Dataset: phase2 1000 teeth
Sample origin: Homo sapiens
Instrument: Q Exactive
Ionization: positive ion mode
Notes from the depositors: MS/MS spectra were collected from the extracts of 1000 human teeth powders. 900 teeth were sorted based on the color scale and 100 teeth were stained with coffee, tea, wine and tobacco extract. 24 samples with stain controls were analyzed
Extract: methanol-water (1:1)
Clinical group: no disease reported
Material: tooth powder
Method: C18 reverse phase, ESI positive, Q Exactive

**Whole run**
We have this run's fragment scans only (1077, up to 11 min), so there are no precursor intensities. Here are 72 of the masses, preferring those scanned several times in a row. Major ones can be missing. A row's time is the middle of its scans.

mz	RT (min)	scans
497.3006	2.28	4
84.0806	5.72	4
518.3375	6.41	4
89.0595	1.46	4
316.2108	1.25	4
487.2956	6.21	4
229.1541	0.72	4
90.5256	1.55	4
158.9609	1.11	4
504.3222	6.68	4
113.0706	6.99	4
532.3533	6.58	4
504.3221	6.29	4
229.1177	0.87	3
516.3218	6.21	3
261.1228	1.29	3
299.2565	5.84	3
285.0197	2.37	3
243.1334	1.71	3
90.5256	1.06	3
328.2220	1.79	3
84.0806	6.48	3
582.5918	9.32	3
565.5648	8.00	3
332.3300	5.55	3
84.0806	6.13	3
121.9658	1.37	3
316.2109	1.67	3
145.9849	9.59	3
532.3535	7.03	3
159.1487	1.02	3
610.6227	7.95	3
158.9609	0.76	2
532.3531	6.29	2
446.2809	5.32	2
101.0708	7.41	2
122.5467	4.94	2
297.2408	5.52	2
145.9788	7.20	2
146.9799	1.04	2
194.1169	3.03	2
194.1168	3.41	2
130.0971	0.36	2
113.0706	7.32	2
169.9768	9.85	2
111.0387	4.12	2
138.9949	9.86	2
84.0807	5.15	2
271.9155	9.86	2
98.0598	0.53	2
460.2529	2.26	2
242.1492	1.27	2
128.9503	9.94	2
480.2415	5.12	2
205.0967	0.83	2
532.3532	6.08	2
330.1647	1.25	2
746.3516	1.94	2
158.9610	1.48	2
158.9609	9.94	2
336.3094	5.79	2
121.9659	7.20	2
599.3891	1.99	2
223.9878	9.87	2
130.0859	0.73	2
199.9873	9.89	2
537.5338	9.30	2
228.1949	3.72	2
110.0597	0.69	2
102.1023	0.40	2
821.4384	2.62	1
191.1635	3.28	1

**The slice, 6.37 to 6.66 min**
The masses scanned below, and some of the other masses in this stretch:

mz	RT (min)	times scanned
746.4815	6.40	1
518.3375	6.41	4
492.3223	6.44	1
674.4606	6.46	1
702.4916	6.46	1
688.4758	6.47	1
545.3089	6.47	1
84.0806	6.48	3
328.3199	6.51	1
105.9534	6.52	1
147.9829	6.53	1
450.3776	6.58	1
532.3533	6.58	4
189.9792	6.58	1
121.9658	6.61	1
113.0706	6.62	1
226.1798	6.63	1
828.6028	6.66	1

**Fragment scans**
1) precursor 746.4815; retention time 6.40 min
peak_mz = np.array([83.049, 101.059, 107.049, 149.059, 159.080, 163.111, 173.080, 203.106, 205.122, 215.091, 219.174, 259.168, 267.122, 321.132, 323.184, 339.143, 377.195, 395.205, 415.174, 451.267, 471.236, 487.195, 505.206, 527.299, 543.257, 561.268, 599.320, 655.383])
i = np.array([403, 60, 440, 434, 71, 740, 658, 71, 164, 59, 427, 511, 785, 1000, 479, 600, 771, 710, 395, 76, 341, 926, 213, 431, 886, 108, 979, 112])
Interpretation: Ion C42H68NO10+, likely [M+NH4]+ of C42H64O10; structure open. Class: Benzene and substituted derivatives.
Assigned peaks:
561.268 C30H41O10+
527.299 C31H43O7+
505.206 C26H33O10+
471.236 C27H35O7+
451.267 C25H39O7+
415.174 C23H27O7+
395.205 C21H31O7+
377.195 C21H29O6+
339.143 C17H23O7+
323.184 C18H27O5+
321.132 C17H21O6+
267.122 C14H19O5+
259.168 C17H23O2+
219.174 C15H23O+
215.091 C10H15O5+
205.122 C13H17O2+
203.106 C13H15O2+
173.080 C8H13O4+
163.111 C11H15O+
159.080 C11H11O+
149.059 C9H9O2+
107.049 C7H7O+
101.059 C5H9O2+
83.049 C5H7O+
Possible structures for C42H64O10 [M+NH4]+ (probability):
CC(C)(C)c1cc(CCC(=O)OCC(CO)(COC(=O)CCO)COC(=O)CCc2cc(C(C)(C)C)c(O)c(C(C)(C)C)c2)cc(C(C)(C)C)c1O (in silico) 6%
CC(C)(C)c1cc(CCC(=O)OCC(CO)(COCCC(=O)O)COC(=O)CCc2cc(C(C)(C)C)c(O)c(C(C)(C)C)c2)cc(C(C)(C)C)c1O (in silico) 6%
not listed 88%

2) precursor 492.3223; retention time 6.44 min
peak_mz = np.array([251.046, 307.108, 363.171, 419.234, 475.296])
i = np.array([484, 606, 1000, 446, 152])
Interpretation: [M+NH4]+ of C28H43O4P; best candidate, uncertain: bis(2,4-ditert-butylphenyl) hydrogen phosphate, CC(C)(C)c1ccc(OP(=O)(O)Oc2ccc(C(C)(C)C)cc2C(C)(C)C)c(C(C)(C)C)c1. Class: Organic phosphoric acids and derivatives.
Assigned peaks:
475.296 C28H44O4P+
419.234 C24H36O4P+
363.171 C20H28O4P+
307.108 C16H20O4P+
251.046 C12H12O4P+
Possible structures for C28H43O4P [M+NH4]+ (probability):
bis(2,4-ditert-butylphenyl) hydrogen phosphate, CC(C)(C)c1ccc(OP(=O)(O)Oc2ccc(C(C)(C)C)cc2C(C)(C)C)c(C(C)(C)C)c1 64%
bis(2,6-ditert-butylphenyl) hydrogen phosphate, CC(C)(C)c1cccc(C(C)(C)C)c1OP(=O)(O)Oc1c(C(C)(C)C)cccc1C(C)(C)C 4%
bis(3,5-ditert-butylphenyl) hydrogen phosphate, CC(C)(C)c1cc(OP(=O)(O)Oc2cc(C(C)(C)C)cc(C(C)(C)C)c2)cc(C(C)(C)C)c1 3%
not listed 29%

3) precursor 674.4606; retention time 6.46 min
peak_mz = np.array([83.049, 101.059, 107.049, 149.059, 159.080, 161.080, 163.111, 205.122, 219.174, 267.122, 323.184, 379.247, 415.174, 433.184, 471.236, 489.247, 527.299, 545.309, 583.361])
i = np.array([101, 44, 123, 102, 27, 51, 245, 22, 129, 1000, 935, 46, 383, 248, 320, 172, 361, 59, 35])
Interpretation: Likely CC(C)(C)c1cc(CCC(=O)OCC(CO)(CO)COC(=O)CCc2cc(C(C)(C)C)c(O)c(C(C)(C)C)c2)cc(C(C)(C)C)c1O (C39H60O8, [M+NH4]+). Class: Benzene and substituted derivatives.
Assigned peaks:
545.309 C31H45O8+
489.247 C27H37O8+
433.184 C23H29O8+
379.247 C22H35O5+
323.184 C18H27O5+
267.122 C14H19O5+
219.174 C15H23O+ from *Cc1cc(C(C)(C)C)c(O)c(C(C)(C)C)c1
163.111 C11H15O+
161.080 C7H13O4+
149.059 C9H9O2+
107.049 C7H7O+ hydroxybenzyl
101.059 C5H9O2+
83.049 C5H7O+
Possible structures for C39H60O8 [M+NH4]+ (probability):
CC(C)(C)c1cc(CCC(=O)OCC(CO)(CO)COC(=O)CCc2cc(C(C)(C)C)c(O)c(C(C)(C)C)c2)cc(C(C)(C)C)c1O 77%
not listed 23%

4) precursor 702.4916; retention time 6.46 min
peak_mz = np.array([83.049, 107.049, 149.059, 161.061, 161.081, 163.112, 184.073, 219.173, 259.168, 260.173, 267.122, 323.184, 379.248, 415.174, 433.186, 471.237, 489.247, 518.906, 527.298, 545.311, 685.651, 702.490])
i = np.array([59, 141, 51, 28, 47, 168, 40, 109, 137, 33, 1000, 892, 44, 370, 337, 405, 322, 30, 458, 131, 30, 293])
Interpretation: Tentatively COCC(COC)(COC(=O)CCc1cc(C(C)(C)C)c(O)c(C(C)(C)C)c1)COC(=O)CCc1cc(C(C)(C)C)c(O)c(C(C)(C)C)c1 or a related isomer (C41H64O8, [M+NH4]+).
Assigned peaks:
702.490 precursor
545.311 C31H45O8+
489.247 C27H37O8+
433.186 C23H29O8+
379.248 C22H35O5+
323.184 C18H27O5+
267.122 C14H19O5+
259.168 C17H23O2+
219.173 C15H23O+
163.112 C11H15O+
161.081 C7H13O4+
149.059 C9H9O2+
107.049 C7H7O+
83.049 C5H7O+

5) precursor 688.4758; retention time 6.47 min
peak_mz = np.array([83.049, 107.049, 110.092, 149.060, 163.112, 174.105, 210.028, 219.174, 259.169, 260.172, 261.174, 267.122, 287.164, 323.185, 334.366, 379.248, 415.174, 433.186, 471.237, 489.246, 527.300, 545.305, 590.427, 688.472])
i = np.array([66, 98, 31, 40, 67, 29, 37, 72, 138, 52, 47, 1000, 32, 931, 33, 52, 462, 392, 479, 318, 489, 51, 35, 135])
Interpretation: Ion C40H66NO8+, likely [M+NH4]+ of C40H62O8; structure open. Class: Benzene and substituted derivatives.
Assigned peaks:
688.472 precursor
489.246 C27H37O8+
433.186 C23H29O8+
379.248 C22H35O5+
323.185 C18H27O5+
267.122 C14H19O5+
259.169 C17H23O2+
219.174 C15H23O+
163.112 C11H15O+
107.049 C7H7O+
83.049 C5H7O+

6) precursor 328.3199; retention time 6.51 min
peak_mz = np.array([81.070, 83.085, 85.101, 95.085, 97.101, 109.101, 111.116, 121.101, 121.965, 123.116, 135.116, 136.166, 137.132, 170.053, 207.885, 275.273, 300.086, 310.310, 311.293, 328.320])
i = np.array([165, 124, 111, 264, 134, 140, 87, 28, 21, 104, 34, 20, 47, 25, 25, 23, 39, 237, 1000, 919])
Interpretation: [M+H]+ of C20H41NO2; probably NAE 18:0, CCCCCCCCCCCCCCCCCC(=O)NCCO or a near isomer. Class: Organonitrogen compounds.
Assigned peaks:
328.320 precursor
311.293 C20H39O2+
310.310 C20H40NO+
137.132 C10H17+
123.116 C9H15+
111.116 C8H15+
109.101 C8H13+
97.101 C7H13+
95.085 C7H11+
85.101 C6H13+
83.085 C6H11+
81.070 C6H9+

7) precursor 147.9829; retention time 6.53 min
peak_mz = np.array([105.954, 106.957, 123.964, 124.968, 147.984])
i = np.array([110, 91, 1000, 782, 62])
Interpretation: Likely inorganic or metal-containing ion.

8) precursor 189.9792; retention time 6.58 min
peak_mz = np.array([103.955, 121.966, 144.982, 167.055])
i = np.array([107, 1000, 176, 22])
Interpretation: Likely inorganic or metal-containing ion.

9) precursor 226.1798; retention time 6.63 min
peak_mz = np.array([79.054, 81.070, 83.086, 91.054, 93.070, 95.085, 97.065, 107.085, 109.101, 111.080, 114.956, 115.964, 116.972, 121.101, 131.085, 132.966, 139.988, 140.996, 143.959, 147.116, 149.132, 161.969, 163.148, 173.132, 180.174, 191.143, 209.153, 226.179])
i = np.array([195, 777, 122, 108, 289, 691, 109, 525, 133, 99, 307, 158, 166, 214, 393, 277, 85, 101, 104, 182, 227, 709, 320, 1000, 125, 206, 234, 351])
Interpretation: Ion C13H24NO2+, likely [M+H]+ of C13H23NO2; structure open.
Assigned peaks:
226.179 precursor
209.153 C13H21O2+
191.143 C13H19O+
180.174 C12H22N+
173.132 C13H17+
163.148 C12H19+
149.132 C11H17+
147.116 C11H15+
131.085 C10H11+
121.101 C9H13+
111.080 C7H11O+
109.101 C8H13+
107.085 C8H11+
97.065 C6H9O+
95.085 C7H11+
93.070 C7H9+
91.054 C7H7+
83.086 C6H11+
81.070 C6H9+
79.054 C6H7+

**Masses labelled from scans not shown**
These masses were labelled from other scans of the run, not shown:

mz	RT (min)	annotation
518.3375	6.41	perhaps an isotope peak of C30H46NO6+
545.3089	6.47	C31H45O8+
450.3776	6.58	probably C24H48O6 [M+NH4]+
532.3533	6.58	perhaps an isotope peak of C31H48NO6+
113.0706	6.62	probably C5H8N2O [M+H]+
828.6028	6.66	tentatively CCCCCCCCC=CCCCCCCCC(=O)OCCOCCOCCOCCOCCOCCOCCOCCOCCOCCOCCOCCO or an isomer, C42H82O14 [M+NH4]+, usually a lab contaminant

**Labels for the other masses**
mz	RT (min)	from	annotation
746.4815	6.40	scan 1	probably C42H64O10 [M+NH4]+
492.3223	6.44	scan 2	tentatively bis(2,4-ditert-butylphenyl) hydrogen phosphate, C28H43O4P [M+NH4]+, usually a lab contaminant
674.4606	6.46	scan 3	likely CC(C)(C)c1cc(CCC(=O)OCC(CO)(CO)COC(=O)CCc2cc(C(C)(C)C)c(O)c(C(C)(C)C)c2)cc(C(C)(C)C)c1O, C39H60O8 [M+NH4]+, usually a lab contaminant
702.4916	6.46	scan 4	tentatively COCC(COC)(COC(=O)CCc1cc(C(C)(C)C)c(O)c(C(C)(C)C)c1)COC(=O)CCc1cc(C(C)(C)C)c(O)c(C(C)(C)C)c1 or an isomer, C41H64O8 [M+NH4]+, usually a lab contaminant
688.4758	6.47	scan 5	probably C40H62O8 [M+NH4]+
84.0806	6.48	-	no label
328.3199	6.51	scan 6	likely NAE 18:0 or an isomer, C20H41NO2 [M+H]+
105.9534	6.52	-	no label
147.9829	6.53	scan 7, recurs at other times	probably an inorganic or metal-containing ion (perhaps background, or a peak's tail)
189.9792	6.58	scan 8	probably an inorganic or metal-containing ion
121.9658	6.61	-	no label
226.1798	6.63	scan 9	probably C13H23NO2 [M+H]+